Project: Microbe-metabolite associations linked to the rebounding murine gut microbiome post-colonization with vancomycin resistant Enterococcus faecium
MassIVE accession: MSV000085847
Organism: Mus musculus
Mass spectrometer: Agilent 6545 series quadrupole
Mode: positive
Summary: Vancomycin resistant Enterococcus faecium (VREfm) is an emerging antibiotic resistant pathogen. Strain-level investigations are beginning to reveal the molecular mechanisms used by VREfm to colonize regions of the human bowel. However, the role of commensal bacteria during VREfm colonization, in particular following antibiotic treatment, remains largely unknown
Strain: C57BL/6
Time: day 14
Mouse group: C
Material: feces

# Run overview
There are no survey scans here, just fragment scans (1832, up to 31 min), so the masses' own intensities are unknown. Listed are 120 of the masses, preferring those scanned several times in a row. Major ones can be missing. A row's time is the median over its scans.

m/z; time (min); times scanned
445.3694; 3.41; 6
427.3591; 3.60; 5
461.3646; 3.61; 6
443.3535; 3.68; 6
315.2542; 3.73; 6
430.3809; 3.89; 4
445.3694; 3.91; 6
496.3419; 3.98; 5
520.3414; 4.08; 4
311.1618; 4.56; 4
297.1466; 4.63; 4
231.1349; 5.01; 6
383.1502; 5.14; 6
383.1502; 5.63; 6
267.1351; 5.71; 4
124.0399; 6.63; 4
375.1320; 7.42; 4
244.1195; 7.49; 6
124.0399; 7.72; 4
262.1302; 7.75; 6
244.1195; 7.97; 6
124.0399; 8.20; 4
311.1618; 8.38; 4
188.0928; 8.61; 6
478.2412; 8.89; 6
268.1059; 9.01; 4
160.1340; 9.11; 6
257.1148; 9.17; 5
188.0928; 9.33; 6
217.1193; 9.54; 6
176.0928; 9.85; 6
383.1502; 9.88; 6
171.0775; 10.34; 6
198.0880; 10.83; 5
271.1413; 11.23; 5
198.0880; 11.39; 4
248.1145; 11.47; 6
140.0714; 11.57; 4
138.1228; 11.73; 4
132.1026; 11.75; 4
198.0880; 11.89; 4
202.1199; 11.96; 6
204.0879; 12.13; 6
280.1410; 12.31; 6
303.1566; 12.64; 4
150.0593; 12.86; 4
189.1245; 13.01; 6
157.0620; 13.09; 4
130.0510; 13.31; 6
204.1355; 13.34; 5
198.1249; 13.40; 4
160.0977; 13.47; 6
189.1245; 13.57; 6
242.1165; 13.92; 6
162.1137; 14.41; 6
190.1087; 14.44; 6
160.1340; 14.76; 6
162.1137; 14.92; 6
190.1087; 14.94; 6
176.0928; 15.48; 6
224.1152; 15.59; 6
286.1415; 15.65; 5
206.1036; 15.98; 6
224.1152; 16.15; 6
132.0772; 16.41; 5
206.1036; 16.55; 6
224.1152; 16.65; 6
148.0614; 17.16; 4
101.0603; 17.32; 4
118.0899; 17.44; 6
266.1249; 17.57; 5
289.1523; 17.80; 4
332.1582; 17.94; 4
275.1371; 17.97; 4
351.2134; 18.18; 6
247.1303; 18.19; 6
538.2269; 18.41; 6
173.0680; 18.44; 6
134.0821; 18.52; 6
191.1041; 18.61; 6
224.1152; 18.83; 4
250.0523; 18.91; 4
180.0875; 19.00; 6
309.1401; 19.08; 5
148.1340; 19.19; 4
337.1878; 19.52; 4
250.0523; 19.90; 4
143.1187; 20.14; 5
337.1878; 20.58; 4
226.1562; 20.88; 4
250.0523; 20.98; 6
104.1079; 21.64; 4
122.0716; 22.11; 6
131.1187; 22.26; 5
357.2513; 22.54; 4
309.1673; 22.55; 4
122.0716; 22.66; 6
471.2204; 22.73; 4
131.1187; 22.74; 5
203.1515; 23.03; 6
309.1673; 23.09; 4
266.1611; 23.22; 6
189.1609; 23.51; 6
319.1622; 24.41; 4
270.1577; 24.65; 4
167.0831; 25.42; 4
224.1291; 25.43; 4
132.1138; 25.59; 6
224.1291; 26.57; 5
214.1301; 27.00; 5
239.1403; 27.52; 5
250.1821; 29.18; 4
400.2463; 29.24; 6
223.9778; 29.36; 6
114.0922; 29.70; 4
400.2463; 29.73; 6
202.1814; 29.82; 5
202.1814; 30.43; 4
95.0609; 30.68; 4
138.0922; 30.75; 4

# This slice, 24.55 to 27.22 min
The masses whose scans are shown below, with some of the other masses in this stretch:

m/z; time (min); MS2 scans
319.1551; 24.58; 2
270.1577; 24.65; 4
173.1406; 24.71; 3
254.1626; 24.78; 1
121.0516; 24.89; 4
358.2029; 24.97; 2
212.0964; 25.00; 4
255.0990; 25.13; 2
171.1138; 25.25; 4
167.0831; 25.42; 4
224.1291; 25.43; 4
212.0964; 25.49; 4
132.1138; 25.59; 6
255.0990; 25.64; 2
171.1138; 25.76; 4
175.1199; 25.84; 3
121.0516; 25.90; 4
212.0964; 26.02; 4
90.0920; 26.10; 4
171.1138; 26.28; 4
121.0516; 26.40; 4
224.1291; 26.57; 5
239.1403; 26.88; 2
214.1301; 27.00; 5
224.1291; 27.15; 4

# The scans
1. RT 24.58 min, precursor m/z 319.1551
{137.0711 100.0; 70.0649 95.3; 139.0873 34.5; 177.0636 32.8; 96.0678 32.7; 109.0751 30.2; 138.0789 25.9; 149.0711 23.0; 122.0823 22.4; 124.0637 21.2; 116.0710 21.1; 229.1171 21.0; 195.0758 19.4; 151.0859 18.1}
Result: Small ions: 151.0859 C8H11N2O+, 137.0711 C7H9N2O+, 70.0649 C4H8N+. No formula scored well. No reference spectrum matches.

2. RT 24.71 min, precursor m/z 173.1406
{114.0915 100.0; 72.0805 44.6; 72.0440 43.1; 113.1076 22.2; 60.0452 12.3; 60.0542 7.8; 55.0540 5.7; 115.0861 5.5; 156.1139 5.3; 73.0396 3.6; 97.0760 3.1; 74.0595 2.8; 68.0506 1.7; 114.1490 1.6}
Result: [M+H]+ of C7H16N4O, probably Acetylagmatine, CC(=O)NCCCCNC(=N)N. Confidence 0.77.
Ranked candidates for C7H16N4O [M+H]+:
- Acetylagmatine, CC(=O)NCCCCNC(=N)N: 0.77
- other: 0.23
Annotated peaks:
- 55.0540 = C4H7+ (C3H10N4O lost)
- 60.0452 = C2H6NO+ (C5H11N3 lost)
- 72.0440 = C3H6NO+ (C4H11N3 lost)
- 72.0805 = C4H10N+ (C3H7N3O lost)
- 113.1076 = C6H13N2+ (CH4N2O lost)
- 114.0915 = C6H12NO+ (CH5N3 lost)
- 115.0861 = C5H11N2O+ (C2H6N2 lost)

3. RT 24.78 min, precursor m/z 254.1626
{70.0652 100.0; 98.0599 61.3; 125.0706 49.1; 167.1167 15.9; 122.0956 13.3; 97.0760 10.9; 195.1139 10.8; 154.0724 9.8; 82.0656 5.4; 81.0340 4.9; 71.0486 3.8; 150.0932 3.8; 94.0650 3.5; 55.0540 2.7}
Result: Tentatively Verpacamide A, NC(N)=NCCCC1NC(=O)C2CCCN2C1=O or a related isomer (C11H19N5O2, [M+H]+). Confidence 0.69. Class: Carboxylic acids and derivatives.
Annotated peaks:
- 70.0652 = C4H8N+ (C7H12N4O2 lost)
- 81.0340 = C5H5O+ (C6H15N5O lost)
- 82.0656 = C5H8N+ (C6H12N4O2 lost)
- 97.0760 = C5H9N2+ (C6H11N3O2 lost)
- 98.0599 = C5H8NO+ (C6H12N4O lost)
- 122.0956 = C8H12N+ (C3H8N4O2 lost)
- 125.0706 = C6H9N2O+ (C5H11N3O lost)
- 154.0724 = C5H8N5O+ (C6H12O lost)

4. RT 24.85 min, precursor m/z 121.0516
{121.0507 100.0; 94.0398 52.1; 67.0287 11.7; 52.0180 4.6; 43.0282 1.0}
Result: [M+H]+ of C5H4N4, probably Purine, c1ncc2nc[nH]c2n1. Confidence 0.86.
Ranked candidates for C5H4N4 [M+H]+:
- Purine, c1ncc2nc[nH]c2n1: 0.86
- other: 0.14
Annotated peaks:
- 52.0180 = C3H2N+ (C2H3N3 lost)
- 67.0287 = C3H3N2+ (C2H2N2 lost)
- 94.0398 = C4H4N3+ (HCN lost)
- 121.0507 = C5H5N4+ precursor

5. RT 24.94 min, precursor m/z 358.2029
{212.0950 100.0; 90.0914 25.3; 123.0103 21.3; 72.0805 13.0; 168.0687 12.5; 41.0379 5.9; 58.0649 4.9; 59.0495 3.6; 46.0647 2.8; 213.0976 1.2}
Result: Small ions: 90.0914 C4H12NO+, 72.0805 C4H10N+. No formula scored well. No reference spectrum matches.

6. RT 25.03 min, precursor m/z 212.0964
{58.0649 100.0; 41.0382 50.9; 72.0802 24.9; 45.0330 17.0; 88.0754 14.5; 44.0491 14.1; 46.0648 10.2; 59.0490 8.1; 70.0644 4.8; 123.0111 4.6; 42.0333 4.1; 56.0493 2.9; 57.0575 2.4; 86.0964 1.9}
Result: [M]+ of C7H18NO4S, probably C[N+](C)(CCO)CCCS(=O)(=O)[O-]. Confidence 0.81. Class: Organic sulfonic acids and derivatives.
Ranked candidates for C7H17NO4S [M]+:
- C[N+](C)(CCO)CCCS(=O)(=O)[O-]: 0.81
- other: 0.19
Annotated peaks:
- 41.0382 = C3H5+
- 42.0333 = C2H4N+
- 44.0491 = C2H6N+ (C5H12O4S lost)
- 45.0330 = C2H5O+ (C5H13NO3S lost)
- 46.0648 = C2H8N+ (C5H10O4S lost)
- 58.0649 = C3H8N+ dimethyliminium
- 59.0490 = C3H7O+ (C4H11NO3S lost)
- 70.0644 = C4H8N+
- 72.0802 = C4H10N+ (C3H8O4S lost)
- 88.0754 = C4H10NO+ (C3H8O3S lost)
- 123.0111 = C3H7O3S+ (C4H11NO lost)

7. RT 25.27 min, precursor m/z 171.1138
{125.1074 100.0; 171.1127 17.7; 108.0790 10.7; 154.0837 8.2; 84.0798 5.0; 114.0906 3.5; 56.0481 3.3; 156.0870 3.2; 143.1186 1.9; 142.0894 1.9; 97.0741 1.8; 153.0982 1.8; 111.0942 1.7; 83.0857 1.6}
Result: Likely formula C8H14N2O2 ([M+H]+, ion C8H15N2O2+). A better scan would help confirm this. Confidence 0.90.
Annotated peaks:
- 84.0798 = C5H10N+ (C3H5NO2 lost)
- 125.1074 = C7H13N2+ (CH2O2 lost)
- 171.1127 = C8H15N2O2+ precursor

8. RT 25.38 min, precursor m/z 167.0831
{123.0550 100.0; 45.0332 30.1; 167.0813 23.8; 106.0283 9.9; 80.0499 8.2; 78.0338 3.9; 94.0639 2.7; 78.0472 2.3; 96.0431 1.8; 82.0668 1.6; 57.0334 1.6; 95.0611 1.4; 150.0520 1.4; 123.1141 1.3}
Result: Likely formula C8H10N2O2 ([M+H]+, ion C8H11N2O2+). Confidence 0.88.
Annotated peaks:
- 45.0332 = C2H5O+ (C6H6N2O lost)
- 80.0499 = C5H6N+ (C3H5NO2 lost)
- 106.0283 = C6H4NO+ (C2H7NO lost)
- 123.0550 = C6H7N2O+ (C2H4O lost)
- 167.0813 = C8H11N2O2+ precursor

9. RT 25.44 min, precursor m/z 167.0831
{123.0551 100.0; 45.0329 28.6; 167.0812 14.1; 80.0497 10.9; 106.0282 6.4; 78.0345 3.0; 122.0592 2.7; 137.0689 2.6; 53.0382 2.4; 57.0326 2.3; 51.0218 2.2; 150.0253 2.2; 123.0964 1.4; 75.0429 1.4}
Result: Likely formula C8H10N2O2 ([M+H]+, ion C8H11N2O2+). Confidence 0.88.
Annotated peaks:
- 45.0329 = C2H5O+ (C6H6N2O lost)
- 80.0497 = C5H6N+ (C3H5NO2 lost)
- 106.0282 = C6H4NO+ (C2H7NO lost)
- 123.0551 = C6H7N2O+ (C2H4O lost)
- 167.0812 = C8H11N2O2+ precursor

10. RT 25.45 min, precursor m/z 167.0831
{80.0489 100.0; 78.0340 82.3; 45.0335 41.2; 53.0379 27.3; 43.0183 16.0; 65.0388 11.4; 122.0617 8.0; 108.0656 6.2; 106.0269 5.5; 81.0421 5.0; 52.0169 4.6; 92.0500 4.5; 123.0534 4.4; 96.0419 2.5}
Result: Likely formula C8H10N2O2 ([M+H]+, ion C8H11N2O2+). Confidence 0.80. Class: Pyridines and derivatives.
Ranked candidates for C8H10N2O2 [M+H]+:
- N-(2-hydroxyethyl)pyridine-3-carboxamide, O=C(NCCO)c1cccnc1: 0.21
- N-(1-hydroxyethyl)pyridine-3-carboxamide, CC(O)NC(=O)c1cccnc1: 0.04
- other: 0.75
Annotated peaks:
- 43.0183 = C2H3O+ (C6H8N2O lost)
- 45.0335 = C2H5O+ (C6H6N2O lost)
- 53.0379 = C4H5+ (C4H6N2O2 lost)
- 65.0388 = C5H5+ (C3H6N2O2 lost)
- 78.0340 = C5H4N+ (C3H7NO2 lost)
- 80.0489 = C5H6N+ (C3H5NO2 lost)
- 92.0500 = C6H6N+ (C2H5NO2 lost)

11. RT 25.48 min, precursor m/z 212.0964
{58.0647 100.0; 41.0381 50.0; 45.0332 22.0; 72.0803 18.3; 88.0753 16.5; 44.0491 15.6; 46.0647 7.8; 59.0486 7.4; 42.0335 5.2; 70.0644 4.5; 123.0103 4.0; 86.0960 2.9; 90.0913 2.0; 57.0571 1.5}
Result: [M]+ of C7H18NO4S, probably C[N+](C)(CCO)CCCS(=O)(=O)[O-]. Confidence 0.81.
Ranked candidates for C7H17NO4S [M]+:
- C[N+](C)(CCO)CCCS(=O)(=O)[O-]: 0.81
- other: 0.19
Annotated peaks:
- 41.0381 = C3H5+
- 42.0335 = C2H4N+
- 44.0491 = C2H6N+ (C5H12O4S lost)
- 45.0332 = C2H5O+ (C5H13NO3S lost)
- 46.0647 = C2H8N+ (C5H10O4S lost)
- 58.0647 = C3H8N+ dimethyliminium
- 59.0486 = C3H7O+ (C4H11NO3S lost)
- 70.0644 = C4H8N+
- 72.0803 = C4H10N+ (C3H8O4S lost)
- 88.0753 = C4H10NO+ (C3H8O3S lost)
- 123.0103 = C3H7O3S+ (C4H11NO lost)

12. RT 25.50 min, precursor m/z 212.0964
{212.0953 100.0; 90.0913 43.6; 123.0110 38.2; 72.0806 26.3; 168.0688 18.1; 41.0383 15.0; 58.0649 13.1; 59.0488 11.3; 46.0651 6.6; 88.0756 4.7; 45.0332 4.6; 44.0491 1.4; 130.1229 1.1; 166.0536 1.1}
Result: Ion formula C7H18NO4S+; adduct and structure open. Confidence 1.00.
Annotated peaks:
- 41.0383 = C3H5+
- 45.0332 = C2H5O+ (C5H13NO3S lost)
- 46.0651 = C2H8N+ (C5H10O4S lost)
- 58.0649 = C3H8N+ (C4H10O4S lost)
- 59.0488 = C3H7O+ (C4H11NO3S lost)
- 72.0806 = C4H10N+ (C3H8O4S lost)
- 88.0756 = C4H10NO+ (C3H8O3S lost)
- 90.0913 = C4H12NO+ (C3H6O3S lost)
- 123.0110 = C3H7O3S+ (C4H11NO lost)
- 168.0688 = C5H14NO3S+ (C2H4O lost)
- 212.0953 = C7H18NO4S+ precursor

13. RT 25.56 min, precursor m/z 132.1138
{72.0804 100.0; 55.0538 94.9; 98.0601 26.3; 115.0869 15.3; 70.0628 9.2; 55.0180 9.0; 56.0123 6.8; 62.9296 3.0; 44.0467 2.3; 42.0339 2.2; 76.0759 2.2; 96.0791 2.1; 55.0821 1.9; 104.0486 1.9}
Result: Tentatively N-carbamoylputrescine, NCCCCNC(N)=O (C5H13N3O, [M+H]+). Confidence 0.70.
Ranked candidates for C5H13N3O [M+H]+:
- N-carbamoylputrescine, NCCCCNC(N)=O: 0.70
- other: 0.30
Annotated peaks:
- 55.0180 = C3H3O+
- 55.0538 = C4H7+ (CH7N3O lost)
- 56.0123 = C2H2NO+
- 72.0804 = C4H10N+ (CH4N2O lost)
- 115.0869 = C5H11N2O+ (NH3 lost)

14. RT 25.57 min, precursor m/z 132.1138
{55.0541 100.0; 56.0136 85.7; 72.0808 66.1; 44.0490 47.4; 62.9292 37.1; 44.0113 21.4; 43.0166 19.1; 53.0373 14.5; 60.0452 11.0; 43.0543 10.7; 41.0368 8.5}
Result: Tentatively N-carbamoylputrescine, NCCCCNC(N)=O (C5H13N3O, [M+H]+). Confidence 0.63.
Ranked candidates for C5H13N3O [M+H]+:
- N-carbamoylputrescine, NCCCCNC(N)=O: 0.63
- other: 0.37
Annotated peaks:
- 43.0543 = C3H7+ (C2H7N3O lost)
- 44.0490 = C2H6N+ (C3H8N2O lost)
- 55.0541 = C4H7+ (CH7N3O lost)
- 56.0136 = C2H2NO+
- 60.0452 = C2H6NO+ (C3H8N2 lost)
- 72.0808 = C4H10N+ (CH4N2O lost)

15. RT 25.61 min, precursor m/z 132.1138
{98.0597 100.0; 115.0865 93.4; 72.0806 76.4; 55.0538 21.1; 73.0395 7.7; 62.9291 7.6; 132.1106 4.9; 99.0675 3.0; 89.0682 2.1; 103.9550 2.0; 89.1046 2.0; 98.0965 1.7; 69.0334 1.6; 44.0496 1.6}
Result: Ion formula C5H14N3O+; adduct and structure open. Confidence 1.00. Class: Carboximidic acids and derivatives.
Annotated peaks:
- 55.0538 = C4H7+ (CH7N3O lost)
- 72.0806 = C4H10N+ (CH4N2O lost)
- 73.0395 = C2H5N2O+ (C3H9N lost)
- 115.0865 = C5H11N2O+ (NH3 lost)

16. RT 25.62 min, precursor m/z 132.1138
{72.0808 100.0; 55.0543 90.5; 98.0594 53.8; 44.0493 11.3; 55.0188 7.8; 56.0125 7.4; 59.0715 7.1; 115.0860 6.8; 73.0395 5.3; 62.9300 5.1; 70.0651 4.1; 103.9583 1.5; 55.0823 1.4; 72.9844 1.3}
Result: Tentatively N-carbamoylputrescine, NCCCCNC(N)=O (C5H13N3O, [M+H]+). Confidence 0.70.
Ranked candidates for C5H13N3O [M+H]+:
- N-carbamoylputrescine, NCCCCNC(N)=O: 0.70
- other: 0.30
Annotated peaks:
- 44.0493 = C2H6N+ (C3H8N2O lost)
- 55.0543 = C4H7+ (CH7N3O lost)
- 56.0125 = C2H2NO+
- 70.0651 = C4H8N+ (CH6N2O lost)
- 72.0808 = C4H10N+ (CH4N2O lost)
- 73.0395 = C2H5N2O+ (C3H9N lost)
- 115.0860 = C5H11N2O+ (NH3 lost)

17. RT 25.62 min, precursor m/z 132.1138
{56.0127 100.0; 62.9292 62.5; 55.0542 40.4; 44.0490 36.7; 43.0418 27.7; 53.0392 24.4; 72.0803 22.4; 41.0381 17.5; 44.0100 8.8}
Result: Tentatively N-carbamoylputrescine, NCCCCNC(N)=O (C5H13N3O, [M+H]+). Confidence 0.62. Class: Carboximidic acids and derivatives.
Ranked candidates for C5H13N3O [M+H]+:
- N-carbamoylputrescine, NCCCCNC(N)=O: 0.62
- other: 0.38
Annotated peaks:
- 41.0381 = C3H5+ (C2H9N3O lost)
- 44.0490 = C2H6N+ (C3H8N2O lost)
- 53.0392 = C4H5+
- 55.0542 = C4H7+ (CH7N3O lost)
- 56.0127 = C2H2NO+
- 72.0803 = C4H10N+ (CH4N2O lost)

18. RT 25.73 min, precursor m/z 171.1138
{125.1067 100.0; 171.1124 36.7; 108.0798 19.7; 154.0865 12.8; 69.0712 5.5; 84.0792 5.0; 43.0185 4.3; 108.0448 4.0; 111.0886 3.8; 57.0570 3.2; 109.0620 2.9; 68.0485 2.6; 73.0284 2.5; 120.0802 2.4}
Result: Likely formula C8H14N2O2 ([M+H]+, ion C8H15N2O2+). Confidence 0.88.
Annotated peaks:
- 43.0185 = C2H3O+ (C6H12N2O lost)
- 108.0798 = C7H10N+ (CH5NO2 lost)
- 125.1067 = C7H13N2+ (CH2O2 lost)
- 154.0865 = C8H12NO2+ (NH3 lost)
- 171.1124 = C8H15N2O2+ precursor

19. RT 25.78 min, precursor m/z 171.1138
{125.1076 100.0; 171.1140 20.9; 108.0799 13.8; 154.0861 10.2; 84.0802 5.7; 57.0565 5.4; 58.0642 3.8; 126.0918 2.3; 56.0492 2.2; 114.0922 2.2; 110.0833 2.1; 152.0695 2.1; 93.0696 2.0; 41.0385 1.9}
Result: Likely formula C8H14N2O2 ([M+H]+, ion C8H15N2O2+). Confidence 0.89.
Annotated peaks:
- 84.0802 = C5H10N+ (C3H5NO2 lost)
- 108.0799 = C7H10N+ (CH5NO2 lost)
- 125.1076 = C7H13N2+ (CH2O2 lost)
- 154.0861 = C8H12NO2+ (NH3 lost)
- 171.1140 = C8H15N2O2+ precursor

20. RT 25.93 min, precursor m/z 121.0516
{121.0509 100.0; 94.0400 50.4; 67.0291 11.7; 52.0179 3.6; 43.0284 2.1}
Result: [M+H]+ of C5H4N4, probably Purine, c1ncc2nc[nH]c2n1. Confidence 0.86.
Ranked candidates for C5H4N4 [M+H]+:
- Purine, c1ncc2nc[nH]c2n1: 0.86
- other: 0.14
Annotated peaks:
- 52.0179 = C3H2N+ (C2H3N3 lost)
- 67.0291 = C3H3N2+ (C2H2N2 lost)
- 94.0400 = C4H4N3+ (HCN lost)
- 121.0509 = C5H5N4+ precursor

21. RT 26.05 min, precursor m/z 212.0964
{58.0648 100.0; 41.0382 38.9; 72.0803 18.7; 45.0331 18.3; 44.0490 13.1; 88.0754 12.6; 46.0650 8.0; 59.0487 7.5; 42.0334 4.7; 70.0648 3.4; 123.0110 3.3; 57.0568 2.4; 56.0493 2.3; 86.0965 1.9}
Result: [M]+ of C7H18NO4S, probably C[N+](C)(CCO)CCCS(=O)(=O)[O-]. Confidence 0.81.
Ranked candidates for C7H17NO4S [M]+:
- C[N+](C)(CCO)CCCS(=O)(=O)[O-]: 0.81
- other: 0.19
Annotated peaks:
- 41.0382 = C3H5+
- 42.0334 = C2H4N+
- 44.0490 = C2H6N+ (C5H12O4S lost)
- 45.0331 = C2H5O+ (C5H13NO3S lost)
- 46.0650 = C2H8N+ (C5H10O4S lost)
- 58.0648 = C3H8N+ dimethyliminium
- 59.0487 = C3H7O+ (C4H11NO3S lost)
- 72.0803 = C4H10N+ (C3H8O4S lost)
- 88.0754 = C4H10NO+ (C3H8O3S lost)

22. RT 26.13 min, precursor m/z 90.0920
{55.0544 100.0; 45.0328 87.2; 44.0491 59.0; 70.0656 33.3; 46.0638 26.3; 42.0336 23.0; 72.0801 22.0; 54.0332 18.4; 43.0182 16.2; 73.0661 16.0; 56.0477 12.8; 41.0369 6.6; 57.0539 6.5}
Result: Tentatively Dimethylethanolamine, CN(C)CCO (C4H11NO, [M+H]+). Confidence 0.56.
Ranked candidates for C4H11NO [M+H]+:
- Dimethylethanolamine, CN(C)CCO: 0.56
- 3-aminobutan-2-ol, CC(N)C(C)O: 0.15
- other: 0.29
Annotated peaks:
- 42.0336 = C2H4N+
- 43.0182 = C2H3O+
- 44.0491 = C2H6N+ (C2H6O lost)
- 45.0328 = C2H5O+ (C2H7N lost)
- 55.0544 = C4H7+ (H2O + NH3 lost)
- 72.0801 = C4H10N+ (H2O lost)

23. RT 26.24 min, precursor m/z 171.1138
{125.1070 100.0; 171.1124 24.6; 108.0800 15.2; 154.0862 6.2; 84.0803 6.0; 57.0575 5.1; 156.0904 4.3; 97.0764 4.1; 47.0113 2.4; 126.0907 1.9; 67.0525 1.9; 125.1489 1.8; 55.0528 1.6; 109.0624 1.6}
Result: Likely formula C8H14N2O2 ([M+H]+, ion C8H15N2O2+). Confidence 0.90.
Annotated peaks:
- 84.0803 = C5H10N+ (C3H5NO2 lost)
- 97.0764 = C5H9N2+ (C3H6O2 lost)
- 108.0800 = C7H10N+ (CH5NO2 lost)
- 125.1070 = C7H13N2+ (CH2O2 lost)
- 154.0862 = C8H12NO2+ (NH3 lost)
- 171.1124 = C8H15N2O2+ precursor

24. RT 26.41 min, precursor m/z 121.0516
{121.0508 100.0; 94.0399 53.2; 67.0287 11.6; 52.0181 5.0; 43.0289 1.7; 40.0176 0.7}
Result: [M+H]+ of C5H4N4, probably Purine, c1ncc2nc[nH]c2n1. Confidence 0.86.
Ranked candidates for C5H4N4 [M+H]+:
- Purine, c1ncc2nc[nH]c2n1: 0.86
- other: 0.14
Annotated peaks:
- 52.0181 = C3H2N+ (C2H3N3 lost)
- 67.0287 = C3H3N2+ (C2H2N2 lost)
- 94.0399 = C4H4N3+ (HCN lost)
- 121.0508 = C5H5N4+ precursor

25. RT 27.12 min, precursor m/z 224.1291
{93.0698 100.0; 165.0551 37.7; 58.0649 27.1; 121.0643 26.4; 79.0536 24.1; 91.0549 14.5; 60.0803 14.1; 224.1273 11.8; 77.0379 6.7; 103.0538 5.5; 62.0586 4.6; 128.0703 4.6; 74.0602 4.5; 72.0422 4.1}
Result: Ion formula C12H18NO3+; adduct and structure open. Confidence 1.00.
Ranked candidates for C12H18NO3 [M]+:
- tyrosine betaine, C[N+](C)(C)C(Cc1ccc(O)cc1)C(=O)O: 0.10
- C[N+](C)(C)CC(OC(=O)O)c1ccccc1 (in silico): 0.05
- other: 0.85
Annotated peaks:
- 58.0649 = C3H8N+ (C9H10O3 lost)
- 60.0803 = C3H10N+ (C9H8O3 lost)
- 74.0602 = C3H8NO+ (C9H10O2 lost)
- 77.0379 = C6H5+ (C6H13NO3 lost)
- 79.0536 = C6H7+ (C6H11NO3 lost)
- 91.0549 = C7H7+ (C5H11NO3 lost)
- 93.0698 = C7H9+ (C5H9NO3 lost)
- 103.0538 = C8H7+ (C4H11NO3 lost)
- 121.0643 = C8H9O+ (C4H9NO2 lost)
- 128.0703 = C6H10NO2+ (C6H8O lost)
- 165.0551 = C9H9O3+ (C3H9N lost)
- 224.1273 = C12H18NO3+ precursor

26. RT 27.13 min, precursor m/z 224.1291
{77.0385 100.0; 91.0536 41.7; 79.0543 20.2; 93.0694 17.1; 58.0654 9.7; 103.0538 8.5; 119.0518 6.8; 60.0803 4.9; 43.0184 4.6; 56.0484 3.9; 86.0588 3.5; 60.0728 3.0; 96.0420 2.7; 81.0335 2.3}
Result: Ion formula C12H18NO3+; adduct and structure open. Confidence 1.00.
Annotated peaks:
- 43.0184 = C2H3O+ (C10H15NO2 lost)
- 58.0654 = C3H8N+ (C9H10O3 lost)
- 60.0803 = C3H10N+ (C9H8O3 lost)
- 77.0385 = C6H5+ (C6H13NO3 lost)
- 79.0543 = C6H7+ (C6H11NO3 lost)
- 91.0536 = C7H7+ (C5H11NO3 lost)
- 93.0694 = C7H9+ (C5H9NO3 lost)
- 103.0538 = C8H7+ (C4H11NO3 lost)

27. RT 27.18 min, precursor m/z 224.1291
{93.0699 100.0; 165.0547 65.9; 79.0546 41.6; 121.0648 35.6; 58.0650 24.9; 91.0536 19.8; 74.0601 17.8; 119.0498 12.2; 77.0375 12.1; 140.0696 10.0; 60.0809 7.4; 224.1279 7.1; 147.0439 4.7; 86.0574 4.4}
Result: Ion formula C12H18NO3+; adduct and structure open. Confidence 1.00.
Ranked candidates for C12H18NO3 [M]+:
- tyrosine betaine, C[N+](C)(C)C(Cc1ccc(O)cc1)C(=O)O: 0.10
- C[N+](C)(C)CC(OC(=O)O)c1ccccc1 (in silico): 0.05
- other: 0.85
Annotated peaks:
- 58.0650 = C3H8N+ (C9H10O3 lost)
- 60.0809 = C3H10N+ (C9H8O3 lost)
- 74.0601 = C3H8NO+ (C9H10O2 lost)
- 77.0375 = C6H5+ (C6H13NO3 lost)
- 79.0546 = C6H7+ (C6H11NO3 lost)
- 91.0536 = C7H7+ (C5H11NO3 lost)
- 93.0699 = C7H9+ (C5H9NO3 lost)
- 119.0498 = C8H7O+ (C4H11NO2 lost)
- 121.0648 = C8H9O+ (C4H9NO2 lost)
- 140.0696 = C7H10NO2+ (C5H8O lost)
- 147.0439 = C9H7O2+
- 165.0547 = C9H9O3+ (C3H9N lost)
- 224.1279 = C12H18NO3+ precursor

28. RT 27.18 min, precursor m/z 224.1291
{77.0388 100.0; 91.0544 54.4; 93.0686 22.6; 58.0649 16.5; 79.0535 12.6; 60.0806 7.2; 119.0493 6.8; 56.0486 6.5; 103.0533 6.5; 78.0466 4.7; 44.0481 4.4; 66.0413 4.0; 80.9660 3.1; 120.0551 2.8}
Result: Ion formula C12H18NO3+; adduct and structure open. Confidence 1.00.
Annotated peaks:
- 56.0486 = C3H6N+ (C9H12O3 lost)
- 58.0649 = C3H8N+ (C9H10O3 lost)
- 60.0806 = C3H10N+ (C9H8O3 lost)
- 77.0388 = C6H5+ (C6H13NO3 lost)
- 79.0535 = C6H7+ (C6H11NO3 lost)
- 91.0544 = C7H7+ (C5H11NO3 lost)
- 103.0533 = C8H7+ (C4H11NO3 lost)
- 119.0493 = C8H7O+ (C4H11NO2 lost)

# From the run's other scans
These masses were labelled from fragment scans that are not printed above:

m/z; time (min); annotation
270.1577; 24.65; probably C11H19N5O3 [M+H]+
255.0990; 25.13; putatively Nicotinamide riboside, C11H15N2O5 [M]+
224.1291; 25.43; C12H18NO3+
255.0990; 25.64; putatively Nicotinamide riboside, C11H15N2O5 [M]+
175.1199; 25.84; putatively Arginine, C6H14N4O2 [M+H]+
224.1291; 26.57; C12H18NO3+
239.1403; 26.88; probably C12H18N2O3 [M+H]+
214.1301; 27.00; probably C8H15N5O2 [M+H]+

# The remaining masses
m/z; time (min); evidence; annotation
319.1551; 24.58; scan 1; unlabelled
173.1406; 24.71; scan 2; likely Acetylagmatine, C7H16N4O [M+H]+
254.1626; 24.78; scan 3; tentatively Verpacamide A or an isomer, C11H19N5O2 [M+H]+
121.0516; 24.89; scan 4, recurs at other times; likely Purine, C5H4N4 [M+H]+ (perhaps background, or a peak's tail)
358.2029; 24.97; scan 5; unlabelled
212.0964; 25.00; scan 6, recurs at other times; likely C[N+](C)(CCO)CCCS(=O)(=O)[O-], C7H18NO4S [M]+, usually a lab contaminant (perhaps background, or a peak's tail)
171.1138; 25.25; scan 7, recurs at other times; probably C8H14N2O2 [M+H]+ (perhaps background, or a peak's tail)
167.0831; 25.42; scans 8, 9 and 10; probably C8H10N2O2 [M+H]+
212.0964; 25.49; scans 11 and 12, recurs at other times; likely C[N+](C)(CCO)CCCS(=O)(=O)[O-], C7H18NO4S [M]+, usually a lab contaminant (perhaps background, or a peak's tail)
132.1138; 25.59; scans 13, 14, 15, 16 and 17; tentatively N-carbamoylputrescine, C5H13N3O [M+H]+
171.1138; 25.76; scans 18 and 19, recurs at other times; probably C8H14N2O2 [M+H]+ (perhaps background, or a peak's tail)
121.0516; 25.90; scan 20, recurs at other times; likely Purine, C5H4N4 [M+H]+ (perhaps background, or a peak's tail)
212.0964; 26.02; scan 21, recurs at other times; likely C[N+](C)(CCO)CCCS(=O)(=O)[O-], C7H18NO4S [M]+, usually a lab contaminant (perhaps background, or a peak's tail)
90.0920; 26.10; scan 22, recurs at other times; tentatively Dimethylethanolamine, C4H11NO [M+H]+ (perhaps background, or a peak's tail)
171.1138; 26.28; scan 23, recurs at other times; probably C8H14N2O2 [M+H]+ (perhaps background, or a peak's tail)
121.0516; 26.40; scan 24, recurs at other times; likely Purine, C5H4N4 [M+H]+ (perhaps background, or a peak's tail)
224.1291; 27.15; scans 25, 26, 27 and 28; C12H18NO3+